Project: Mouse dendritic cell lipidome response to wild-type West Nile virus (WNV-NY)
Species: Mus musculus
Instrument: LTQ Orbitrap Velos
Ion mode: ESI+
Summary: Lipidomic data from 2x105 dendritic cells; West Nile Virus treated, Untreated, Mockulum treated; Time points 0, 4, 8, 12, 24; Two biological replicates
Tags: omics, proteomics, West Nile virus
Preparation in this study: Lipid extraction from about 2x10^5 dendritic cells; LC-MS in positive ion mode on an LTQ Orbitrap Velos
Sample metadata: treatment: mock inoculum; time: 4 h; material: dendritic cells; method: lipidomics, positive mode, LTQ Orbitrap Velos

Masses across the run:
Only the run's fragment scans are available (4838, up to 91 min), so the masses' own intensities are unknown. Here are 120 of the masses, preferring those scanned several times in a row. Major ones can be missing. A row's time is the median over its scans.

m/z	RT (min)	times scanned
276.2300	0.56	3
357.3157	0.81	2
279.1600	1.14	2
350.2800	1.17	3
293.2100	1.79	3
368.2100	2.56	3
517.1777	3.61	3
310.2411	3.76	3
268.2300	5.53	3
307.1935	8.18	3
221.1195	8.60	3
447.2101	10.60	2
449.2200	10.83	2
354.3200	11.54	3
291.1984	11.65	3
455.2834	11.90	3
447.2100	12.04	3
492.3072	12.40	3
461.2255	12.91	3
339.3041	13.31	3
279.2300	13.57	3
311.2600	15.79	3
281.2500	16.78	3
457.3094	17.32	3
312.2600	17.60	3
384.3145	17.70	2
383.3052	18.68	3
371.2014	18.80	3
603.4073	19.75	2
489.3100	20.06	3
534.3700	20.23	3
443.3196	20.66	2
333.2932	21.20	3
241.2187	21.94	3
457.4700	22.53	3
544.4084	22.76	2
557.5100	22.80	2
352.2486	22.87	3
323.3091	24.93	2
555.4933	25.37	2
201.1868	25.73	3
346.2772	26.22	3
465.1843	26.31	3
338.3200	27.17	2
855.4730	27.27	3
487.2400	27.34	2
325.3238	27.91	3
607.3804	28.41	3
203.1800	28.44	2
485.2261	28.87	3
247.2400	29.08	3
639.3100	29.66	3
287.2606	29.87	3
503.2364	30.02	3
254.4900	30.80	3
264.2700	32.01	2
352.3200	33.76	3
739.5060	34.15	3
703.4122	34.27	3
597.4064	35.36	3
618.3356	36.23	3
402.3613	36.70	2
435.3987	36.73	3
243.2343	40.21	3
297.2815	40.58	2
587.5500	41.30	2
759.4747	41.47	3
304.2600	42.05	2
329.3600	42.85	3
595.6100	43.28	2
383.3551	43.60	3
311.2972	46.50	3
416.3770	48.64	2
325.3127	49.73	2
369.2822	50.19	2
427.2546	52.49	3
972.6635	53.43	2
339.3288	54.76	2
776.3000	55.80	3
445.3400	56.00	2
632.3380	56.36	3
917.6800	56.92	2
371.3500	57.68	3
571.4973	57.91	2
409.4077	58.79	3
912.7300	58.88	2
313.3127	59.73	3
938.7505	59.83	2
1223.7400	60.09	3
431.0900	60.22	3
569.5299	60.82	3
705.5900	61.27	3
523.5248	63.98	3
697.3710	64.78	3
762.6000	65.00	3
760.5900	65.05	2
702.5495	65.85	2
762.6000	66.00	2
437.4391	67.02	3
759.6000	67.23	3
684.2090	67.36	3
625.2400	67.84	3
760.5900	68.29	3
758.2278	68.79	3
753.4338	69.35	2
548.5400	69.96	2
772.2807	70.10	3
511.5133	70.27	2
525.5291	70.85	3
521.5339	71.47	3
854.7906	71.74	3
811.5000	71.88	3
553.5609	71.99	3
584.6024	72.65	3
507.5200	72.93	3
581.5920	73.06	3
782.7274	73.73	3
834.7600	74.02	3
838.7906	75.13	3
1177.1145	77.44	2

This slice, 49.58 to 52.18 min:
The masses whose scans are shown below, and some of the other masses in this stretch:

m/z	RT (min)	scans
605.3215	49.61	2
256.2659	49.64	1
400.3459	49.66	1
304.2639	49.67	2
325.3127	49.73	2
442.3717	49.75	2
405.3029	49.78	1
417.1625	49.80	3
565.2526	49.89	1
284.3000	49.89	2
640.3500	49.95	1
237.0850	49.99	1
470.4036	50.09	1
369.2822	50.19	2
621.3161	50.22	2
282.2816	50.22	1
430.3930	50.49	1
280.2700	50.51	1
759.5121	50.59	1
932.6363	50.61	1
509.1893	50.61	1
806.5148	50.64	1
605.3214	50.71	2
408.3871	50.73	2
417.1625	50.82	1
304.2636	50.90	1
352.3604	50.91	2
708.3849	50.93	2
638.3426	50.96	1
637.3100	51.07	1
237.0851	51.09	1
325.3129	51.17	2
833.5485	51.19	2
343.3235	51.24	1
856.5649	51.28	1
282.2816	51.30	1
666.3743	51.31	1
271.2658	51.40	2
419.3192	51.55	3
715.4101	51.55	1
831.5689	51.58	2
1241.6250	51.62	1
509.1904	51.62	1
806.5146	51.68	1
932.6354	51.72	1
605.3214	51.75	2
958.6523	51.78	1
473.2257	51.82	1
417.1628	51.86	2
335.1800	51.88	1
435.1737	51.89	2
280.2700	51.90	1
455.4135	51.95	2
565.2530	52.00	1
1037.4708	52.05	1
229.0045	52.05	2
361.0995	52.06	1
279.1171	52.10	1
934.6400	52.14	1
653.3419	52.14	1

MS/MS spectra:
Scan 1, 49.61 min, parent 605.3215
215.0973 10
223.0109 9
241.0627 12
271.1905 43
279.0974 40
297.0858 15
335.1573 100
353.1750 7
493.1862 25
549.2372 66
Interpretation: Composition C33H51O6P2+; not identified further. This scan alone may not settle the call.

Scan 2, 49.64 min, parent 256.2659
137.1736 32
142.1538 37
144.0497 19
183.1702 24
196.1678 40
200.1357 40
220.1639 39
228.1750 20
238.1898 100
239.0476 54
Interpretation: Ion formula probably C16H34NO+. Some main peaks are unassigned, so the spectrum may be mixed.

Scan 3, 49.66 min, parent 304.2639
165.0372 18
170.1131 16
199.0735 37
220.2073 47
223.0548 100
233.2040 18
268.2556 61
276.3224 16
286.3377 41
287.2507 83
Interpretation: Composition C18H35NNaO+; not identified further. Another ion of the same compound would help confirm this.

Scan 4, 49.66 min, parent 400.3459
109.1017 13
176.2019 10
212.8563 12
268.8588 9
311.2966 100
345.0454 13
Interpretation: Composition C23H46NO4+; not identified further. Estimated probability 0.99.
Assigned peaks: 311.2966 C20H39O2+ loss of C3H7NO2; 109.1017 C8H13+

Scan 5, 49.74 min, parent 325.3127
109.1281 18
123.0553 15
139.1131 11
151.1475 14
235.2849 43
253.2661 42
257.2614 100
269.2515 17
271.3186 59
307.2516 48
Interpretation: Composition C21H41O2+; not identified further. This scan alone may not settle the call. Some main peaks are unassigned, so the spectrum may be mixed.

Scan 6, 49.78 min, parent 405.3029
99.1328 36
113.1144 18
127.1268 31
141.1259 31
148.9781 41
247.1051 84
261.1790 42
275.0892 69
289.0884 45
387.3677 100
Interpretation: Ion formula probably C25H41O4+. This scan alone may not settle the call. Some main peaks are unassigned, so the spectrum may be mixed.

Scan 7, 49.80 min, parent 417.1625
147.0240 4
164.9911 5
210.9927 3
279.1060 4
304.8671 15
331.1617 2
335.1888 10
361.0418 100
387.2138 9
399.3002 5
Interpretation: Composition C19H31O6P2+; not identified further. This scan alone may not settle the call. Some main peaks are unassigned, so the spectrum may be mixed.

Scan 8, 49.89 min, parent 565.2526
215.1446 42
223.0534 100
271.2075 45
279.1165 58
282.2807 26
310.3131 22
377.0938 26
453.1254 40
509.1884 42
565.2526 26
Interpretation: Ion formula probably C29H43O7P2+. Estimated probability 0.58.
Assigned peaks: 565.2526 C29H43O7P2+ (precursor); 509.1884 C25H35O7P2+ loss of C4H8; 453.1254 C21H27O7P2+; 377.0938 C15H23O7P2+; 279.1165 C15H20O3P+; 271.2075 C19H27O+; 223.0534 C11H12O3P+; 215.1446 C15H19O+

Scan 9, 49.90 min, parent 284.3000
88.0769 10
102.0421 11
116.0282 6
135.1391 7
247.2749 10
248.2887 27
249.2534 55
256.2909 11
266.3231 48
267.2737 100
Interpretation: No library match. No formula scored well. Losses from the precursor: NH3 to 267.2737.

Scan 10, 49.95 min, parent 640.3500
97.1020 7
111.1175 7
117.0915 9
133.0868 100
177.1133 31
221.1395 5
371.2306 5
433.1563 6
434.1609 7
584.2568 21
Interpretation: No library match. No formula scored well. Fragments with one fitting formula: 133.0868 C6H13O3+, 111.1175 C8H15+, 97.1020 C7H13+.

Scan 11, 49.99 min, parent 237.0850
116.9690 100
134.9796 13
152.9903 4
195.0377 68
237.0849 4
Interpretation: Likely calcium adduct ion: CaC8H21O3S+. Estimated probability 0.93.

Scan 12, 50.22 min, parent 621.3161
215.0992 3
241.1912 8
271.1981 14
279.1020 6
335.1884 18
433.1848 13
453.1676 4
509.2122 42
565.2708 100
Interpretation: Composition C33H51O7P2+; not identified further. This scan alone may not settle the call. Some main peaks are unassigned, so the spectrum may be mixed.

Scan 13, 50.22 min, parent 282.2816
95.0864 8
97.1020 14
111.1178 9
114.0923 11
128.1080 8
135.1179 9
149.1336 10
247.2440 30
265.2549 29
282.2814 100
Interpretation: A weak lead: FA 18:1 amide, C18H35NO, [M+H]+. Estimated probability 0.53.
Assigned peaks: 282.2814 C18H36NO+ (precursor); 265.2549 C18H33O+ loss of NH3; 247.2440 C18H31+ loss of H2O + NH3; 149.1336 C11H17+; 135.1179 C10H15+; 128.1080 C7H14NO+; 114.0923 C6H12NO+; 111.1178 C8H15+; 97.1020 C7H13+; 95.0864 C7H11+

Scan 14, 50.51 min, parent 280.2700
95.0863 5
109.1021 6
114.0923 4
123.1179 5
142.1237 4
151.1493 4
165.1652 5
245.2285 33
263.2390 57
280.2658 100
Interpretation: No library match. No formula scored well.

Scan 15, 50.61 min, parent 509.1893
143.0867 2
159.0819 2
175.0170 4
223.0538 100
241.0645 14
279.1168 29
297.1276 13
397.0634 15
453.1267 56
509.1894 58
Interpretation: Likely metal adduct ion. Estimated probability 0.66.

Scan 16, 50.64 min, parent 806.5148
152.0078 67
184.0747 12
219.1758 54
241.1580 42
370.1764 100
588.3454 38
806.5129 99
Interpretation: [M+Na]+ of C48H69N3O6; a weak lead is CC(C)Cc1cc(Cn2c(=O)n(Cc3cc(CC(C)C)c(O)c(C(C)(C)C)c3)c(=O)n(Cc3cc(CC(C)C)c(O)c(C(C)(C)C)c3)c2=O)cc(C(C)(C)C)c1O or something close to it. Estimated probability 0.51. Likely class: Benzene and substituted derivatives.
Assigned peaks: 806.5129 C48H69N3NaO6+ (precursor); 588.3454 C33H47N3NaO5+; 370.1764 C18H25N3NaO4+; 241.1580 C15H22NaO+; 219.1758 C15H23O+; 184.0747 C10H11NNaO+; 152.0078 C3H3N3NaO3+

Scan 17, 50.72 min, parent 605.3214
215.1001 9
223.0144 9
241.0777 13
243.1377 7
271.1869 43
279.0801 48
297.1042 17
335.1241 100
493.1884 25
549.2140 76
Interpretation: Composition C33H51O6P2+; not identified further. This scan alone may not settle the call. Some main peaks are unassigned, so the spectrum may be mixed.

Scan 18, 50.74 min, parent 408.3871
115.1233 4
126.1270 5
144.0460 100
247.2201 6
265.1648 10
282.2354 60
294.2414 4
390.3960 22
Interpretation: Ion formula probably C26H50NO2+. Some main peaks are unassigned, so the spectrum may be mixed.

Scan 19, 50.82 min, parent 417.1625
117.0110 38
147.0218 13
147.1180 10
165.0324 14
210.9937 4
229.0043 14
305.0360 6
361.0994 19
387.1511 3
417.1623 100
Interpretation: [M+H]+ of C19H30O6P2; a weak lead is CC(C)(C)c1ccc(OP2OCC3(COP(O)OC3)CO2)c(C(C)(C)C)c1 or something close to it. Estimated probability 0.52.
Assigned peaks: 417.1623 C19H31O6P2+ (precursor); 387.1511 C18H29O5P2+ loss of CH2O; 361.0994 C15H23O6P2+ loss of C4H8; 305.0360 C11H15O6P2+; 229.0043 C5H11O6P2+; 210.9937 C5H9O5P2+; 147.1180 C11H15+; 147.0218 C5H8O3P+
Candidates for C19H30O6P2 [M+H]+, with the chance of each: CC(C)(C)c1ccc(OP2OCC3(COP(O)OC3)CO2)c(C(C)(C)C)c1 (0.35); CC(C)(C)c1cccc(C(C)(C)C)c1OP1OCC2(COP(O)OC2)CO1 (in silico) (0.03); not listed (0.62)

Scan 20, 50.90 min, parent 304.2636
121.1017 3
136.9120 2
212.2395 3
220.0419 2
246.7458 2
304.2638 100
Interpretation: Composition C18H35NNaO+; not identified further. Another ion of the same compound would help confirm this.

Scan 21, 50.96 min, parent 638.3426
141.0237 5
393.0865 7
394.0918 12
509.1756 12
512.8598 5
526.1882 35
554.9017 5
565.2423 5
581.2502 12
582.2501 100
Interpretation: Ion formula probably C33H54NO7P2+. Another ion of the same compound would help confirm this. Some main peaks are unassigned, so the spectrum may be mixed.

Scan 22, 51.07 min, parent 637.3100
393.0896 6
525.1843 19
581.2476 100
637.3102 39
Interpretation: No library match. Tentative formulas, best first: C29H49O15+, score 0.38; C27H50NaO15+, score 0.10; C33H49O10S+, score 0.08. Losses from the precursor: C4H8 to 581.2476.

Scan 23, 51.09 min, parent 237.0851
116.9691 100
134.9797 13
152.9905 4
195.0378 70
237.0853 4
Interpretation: Likely calcium adduct ion: CaC8H21O3S+. Estimated probability 0.93.

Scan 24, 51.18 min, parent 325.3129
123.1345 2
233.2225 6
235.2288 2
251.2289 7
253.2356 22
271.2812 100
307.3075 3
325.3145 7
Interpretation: Composition C21H41O2+; not identified further. This scan alone may not settle the call.

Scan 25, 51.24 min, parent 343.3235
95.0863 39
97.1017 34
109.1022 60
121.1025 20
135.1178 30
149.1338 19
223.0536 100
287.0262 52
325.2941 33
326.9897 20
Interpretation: Ion formula probably C21H43O3+.

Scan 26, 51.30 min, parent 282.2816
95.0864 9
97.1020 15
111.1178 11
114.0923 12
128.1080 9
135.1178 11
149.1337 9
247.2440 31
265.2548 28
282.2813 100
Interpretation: A weak lead: FA 18:1 amide, C18H35NO, [M+H]+. Estimated probability 0.53.
Assigned peaks: 282.2813 C18H36NO+ (precursor); 265.2548 C18H33O+ loss of NH3; 247.2440 C18H31+ loss of H2O + NH3; 149.1337 C11H17+; 135.1178 C10H15+; 128.1080 C7H14NO+; 114.0923 C6H12NO+; 111.1178 C8H15+; 97.1020 C7H13+; 95.0864 C7H11+

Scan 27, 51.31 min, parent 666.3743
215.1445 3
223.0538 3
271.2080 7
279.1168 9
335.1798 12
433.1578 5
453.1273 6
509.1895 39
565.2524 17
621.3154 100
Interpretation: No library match. Tentative formulas, best first: C35H58NO7P2+, score 0.46. Losses from the precursor: C2H7N to 621.3154.

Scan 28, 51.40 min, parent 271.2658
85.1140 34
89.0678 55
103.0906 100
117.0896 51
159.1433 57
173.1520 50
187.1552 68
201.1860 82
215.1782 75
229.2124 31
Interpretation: Ion formula probably C17H35O2+. Some main peaks are unassigned, so the spectrum may be mixed.

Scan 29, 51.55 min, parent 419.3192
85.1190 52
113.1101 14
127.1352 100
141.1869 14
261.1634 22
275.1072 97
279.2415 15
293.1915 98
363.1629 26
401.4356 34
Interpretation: Composition C26H43O4+; not identified further. This scan alone may not settle the call. Some main peaks are unassigned, so the spectrum may be mixed.

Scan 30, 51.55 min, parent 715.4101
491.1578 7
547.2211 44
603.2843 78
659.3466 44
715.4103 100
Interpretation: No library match. Tentative formulas, best first: C40H59O11+, score 0.31; C33H64O14P+, score 0.19. Losses from the precursor: C4H8 to 659.3466.

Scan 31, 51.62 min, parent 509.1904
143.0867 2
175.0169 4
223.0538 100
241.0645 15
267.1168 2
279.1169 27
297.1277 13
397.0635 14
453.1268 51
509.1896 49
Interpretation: Likely metal adduct ion. Estimated probability 0.66.

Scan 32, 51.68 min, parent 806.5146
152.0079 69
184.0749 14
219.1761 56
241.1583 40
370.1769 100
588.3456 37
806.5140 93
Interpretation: [M+Na]+ of C48H69N3O6; a weak lead is CC(C)Cc1cc(Cn2c(=O)n(Cc3cc(CC(C)C)c(O)c(C(C)(C)C)c3)c(=O)n(Cc3cc(CC(C)C)c(O)c(C(C)(C)C)c3)c2=O)cc(C(C)(C)C)c1O or something close to it. Estimated probability 0.51. Likely class: Benzene and substituted derivatives.
Assigned peaks: 806.5140 C48H69N3NaO6+ (precursor); 370.1769 C18H25N3NaO4+; 241.1583 C15H22NaO+; 219.1761 C15H23O+; 184.0749 C10H11NNaO+; 152.0079 C3H3N3NaO3+

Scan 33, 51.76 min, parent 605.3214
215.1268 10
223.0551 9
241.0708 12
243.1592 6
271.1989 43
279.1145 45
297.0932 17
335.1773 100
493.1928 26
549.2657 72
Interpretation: Likely Bis (2,4-di-tert-butylphenyl) pentaerythritol diphosphite, CC(C)(C)c1ccc(OP2OCC3(CO2)COP(Oc2ccc(C(C)(C)C)cc2C(C)(C)C)OC3)c(C(C)(C)C)c1 (C33H50O6P2, [M+H]+). Estimated probability 0.73. Likely class: Benzene and substituted derivatives. This scan alone may not settle the call.
Assigned peaks: 493.1928 C25H35O6P2+; 335.1773 C12H33O6P2+; 297.0932 C21H13O2+; 279.1145 C8H25O6P2+
Candidates for C33H50O6P2 [M+H]+, with the chance of each: Bis (2,4-di-tert-butylphenyl) pentaerythritol diphosphite, CC(C)(C)c1ccc(OP2OCC3(CO2)COP(Oc2ccc(C(C)(C)C)cc2C(C)(C)C)OC3)c(C(C)(C)C)c1 (0.73); not listed (0.27)

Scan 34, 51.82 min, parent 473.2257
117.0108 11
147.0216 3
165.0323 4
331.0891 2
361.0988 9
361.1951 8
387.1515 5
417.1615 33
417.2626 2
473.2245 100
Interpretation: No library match. Tentative formulas, best first: C23H39O6P2+, score 0.44. Losses from the precursor: C4H8 to 417.1615.

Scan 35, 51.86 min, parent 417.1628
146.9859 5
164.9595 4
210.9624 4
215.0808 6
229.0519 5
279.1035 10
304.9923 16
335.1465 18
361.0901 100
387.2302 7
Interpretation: Ion formula probably C19H31O6P2+. This scan alone may not settle the call. Some main peaks are unassigned, so the spectrum may be mixed.

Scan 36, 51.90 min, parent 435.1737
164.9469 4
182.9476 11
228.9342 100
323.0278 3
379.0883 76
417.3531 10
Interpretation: Composition C19H33O7P2+; not identified further. This scan alone may not settle the call. Some main peaks are unassigned, so the spectrum may be mixed.

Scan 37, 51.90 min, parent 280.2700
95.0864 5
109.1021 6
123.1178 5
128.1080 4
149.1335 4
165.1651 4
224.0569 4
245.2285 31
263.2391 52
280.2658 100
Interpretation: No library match. No formula scored well.

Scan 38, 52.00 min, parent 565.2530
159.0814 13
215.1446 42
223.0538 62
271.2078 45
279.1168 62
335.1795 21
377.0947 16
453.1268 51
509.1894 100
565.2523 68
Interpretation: Ion formula probably C29H43O7P2+. Estimated probability 0.58.
Assigned peaks: 565.2523 C29H43O7P2+ (precursor); 509.1894 C25H35O7P2+ loss of C4H8; 453.1268 C21H27O7P2+; 377.0947 C15H23O7P2+; 335.1795 C19H28O3P+; 279.1168 C15H20O3P+; 271.2078 C19H27O+; 223.0538 C11H12O3P+; 215.1446 C15H19O+; 159.0814 C11H11O+

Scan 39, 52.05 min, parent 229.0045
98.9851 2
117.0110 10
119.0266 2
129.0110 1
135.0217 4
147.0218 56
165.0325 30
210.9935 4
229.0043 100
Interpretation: Ion formula probably C5H11O6P2+. Estimated probability 0.58.
Assigned peaks: 229.0043 C5H11O6P2+ (precursor); 210.9935 C5H9O5P2+ loss of H2O; 147.0218 C5H8O3P+ loss of H3O3P; 135.0217 C4H8O3P+ loss of CH3O3P
Candidates for C5H10O6P2 [M+H]+, with the chance of each: OP1OCC2(CO1)COP(O)OC2 (0.20); OP(O)OCC12COP(OC1)OC2 (0.09); O=P(O)(O)CC12COP(OC1)OC2 (0.03); not listed (0.68)

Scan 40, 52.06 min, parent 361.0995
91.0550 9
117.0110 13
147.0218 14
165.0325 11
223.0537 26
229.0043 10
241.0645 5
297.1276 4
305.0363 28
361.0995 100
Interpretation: Likely calcium adduct ion: CaC17H21O6+. Estimated probability 0.58.

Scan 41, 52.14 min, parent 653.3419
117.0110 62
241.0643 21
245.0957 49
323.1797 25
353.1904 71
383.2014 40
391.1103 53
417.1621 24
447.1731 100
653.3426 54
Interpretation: Ion formula probably C34H55O8P2+. Estimated probability 0.57.
Assigned peaks: 653.3426 C34H55O8P2+ (precursor); 447.1731 C20H33O7P2+; 417.1621 C19H31O6P2+; 391.1103 C16H25O7P2+; 383.2014 C20H32O5P+; 353.1904 C19H30O4P+; 323.1797 C18H28O3P+; 245.0957 C11H18O4P+; 241.0643 C11H14O4P+

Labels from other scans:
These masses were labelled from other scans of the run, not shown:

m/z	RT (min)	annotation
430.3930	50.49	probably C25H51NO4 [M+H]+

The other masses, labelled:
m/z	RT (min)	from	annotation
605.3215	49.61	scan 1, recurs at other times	probably C33H51O6P2+ (perhaps background, or a peak's tail)
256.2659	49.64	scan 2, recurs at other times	tentatively C16H34NO+ (the spectrum may be mixed) (perhaps background, or a peak's tail)
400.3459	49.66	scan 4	C23H46NO4+
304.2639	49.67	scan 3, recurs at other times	probably C18H35NNaO+ (perhaps background, or a peak's tail)
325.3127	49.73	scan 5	probably C21H41O2+ (the spectrum may be mixed)
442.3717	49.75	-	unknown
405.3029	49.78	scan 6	tentatively C25H41O4+ (the spectrum may be mixed)
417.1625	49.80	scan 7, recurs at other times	probably C19H31O6P2+ (the spectrum may be mixed) (perhaps background, or a peak's tail)
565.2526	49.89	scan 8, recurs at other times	tentatively C29H43O7P2+ (perhaps background, or a peak's tail)
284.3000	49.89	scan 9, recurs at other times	unknown (perhaps background, or a peak's tail)
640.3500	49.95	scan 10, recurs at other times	unknown (perhaps background, or a peak's tail)
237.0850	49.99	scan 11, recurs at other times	probably a calcium adduct ion (perhaps background, or a peak's tail)
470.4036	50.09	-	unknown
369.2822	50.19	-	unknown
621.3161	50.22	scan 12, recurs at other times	probably C33H51O7P2+ (the spectrum may be mixed) (perhaps background, or a peak's tail)
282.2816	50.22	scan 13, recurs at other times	tentatively FA 18:1 amide, C18H35NO [M+H]+, usually a lab contaminant (perhaps background, or a peak's tail)
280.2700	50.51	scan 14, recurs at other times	unknown (perhaps background, or a peak's tail)
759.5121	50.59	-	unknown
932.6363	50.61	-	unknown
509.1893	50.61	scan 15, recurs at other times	probably a metal adduct ion (perhaps background, or a peak's tail)
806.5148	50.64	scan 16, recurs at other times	tentatively CC(C)Cc1cc(Cn2c(=O)n(Cc3cc(CC(C)C)c(O)c(C(C)(C)C)c3)c(=O)n(Cc3cc(CC(C)C)c(O)c(C(C)(C)C)c3)c2=O)cc(C(C)(C)C)c1O or an isomer, C48H69N3O6 [M+Na]+, usually a lab contaminant (perhaps background, or a peak's tail)
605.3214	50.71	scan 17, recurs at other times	probably C33H51O6P2+ (the spectrum may be mixed) (perhaps background, or a peak's tail)
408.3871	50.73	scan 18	tentatively C26H50NO2+ (the spectrum may be mixed)
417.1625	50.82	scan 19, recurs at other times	tentatively CC(C)(C)c1ccc(OP2OCC3(COP(O)OC3)CO2)c(C(C)(C)C)c1 or an isomer, C19H30O6P2 [M+H]+, usually a lab contaminant (perhaps background, or a peak's tail)
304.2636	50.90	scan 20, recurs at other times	probably C18H35NNaO+ (perhaps background, or a peak's tail)
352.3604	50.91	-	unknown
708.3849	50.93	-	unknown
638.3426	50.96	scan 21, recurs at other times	tentatively C33H54NO7P2+ (the spectrum may be mixed) (perhaps background, or a peak's tail)
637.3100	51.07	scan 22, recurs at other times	unknown (perhaps background, or a peak's tail)
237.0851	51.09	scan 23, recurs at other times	probably a calcium adduct ion (perhaps background, or a peak's tail)
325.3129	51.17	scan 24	probably C21H41O2+
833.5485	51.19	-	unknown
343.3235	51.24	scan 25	tentatively C21H43O3+
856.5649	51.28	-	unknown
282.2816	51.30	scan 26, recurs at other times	tentatively FA 18:1 amide, C18H35NO [M+H]+, usually a lab contaminant (perhaps background, or a peak's tail)
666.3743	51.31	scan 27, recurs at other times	unknown (perhaps background, or a peak's tail)
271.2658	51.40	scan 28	tentatively C17H35O2+ (the spectrum may be mixed)
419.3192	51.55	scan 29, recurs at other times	probably C26H43O4+ (the spectrum may be mixed) (perhaps background, or a peak's tail)
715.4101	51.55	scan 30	unknown
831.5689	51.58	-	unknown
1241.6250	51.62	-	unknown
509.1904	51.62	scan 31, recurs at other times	probably a metal adduct ion (perhaps background, or a peak's tail)
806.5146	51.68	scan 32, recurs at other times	tentatively CC(C)Cc1cc(Cn2c(=O)n(Cc3cc(CC(C)C)c(O)c(C(C)(C)C)c3)c(=O)n(Cc3cc(CC(C)C)c(O)c(C(C)(C)C)c3)c2=O)cc(C(C)(C)C)c1O or an isomer, C48H69N3O6 [M+Na]+, usually a lab contaminant (perhaps background, or a peak's tail)
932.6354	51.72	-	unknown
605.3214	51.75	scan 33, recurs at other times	likely Bis (2,4-di-tert-butylphenyl) pentaerythritol diphosphite, C33H50O6P2 [M+H]+, usually a lab contaminant (perhaps background, or a peak's tail)
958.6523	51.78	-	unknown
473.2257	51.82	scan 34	unknown
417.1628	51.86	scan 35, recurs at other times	tentatively C19H31O6P2+ (the spectrum may be mixed) (perhaps background, or a peak's tail)
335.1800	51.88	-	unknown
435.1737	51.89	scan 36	probably C19H33O7P2+ (the spectrum may be mixed)
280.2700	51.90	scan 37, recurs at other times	unknown (perhaps background, or a peak's tail)
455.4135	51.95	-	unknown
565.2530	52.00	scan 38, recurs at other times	tentatively C29H43O7P2+ (perhaps background, or a peak's tail)
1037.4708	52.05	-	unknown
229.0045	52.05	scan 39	tentatively C5H11O6P2+
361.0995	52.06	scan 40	probably a calcium adduct ion
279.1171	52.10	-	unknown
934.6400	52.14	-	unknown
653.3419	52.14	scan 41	tentatively C34H55O8P2+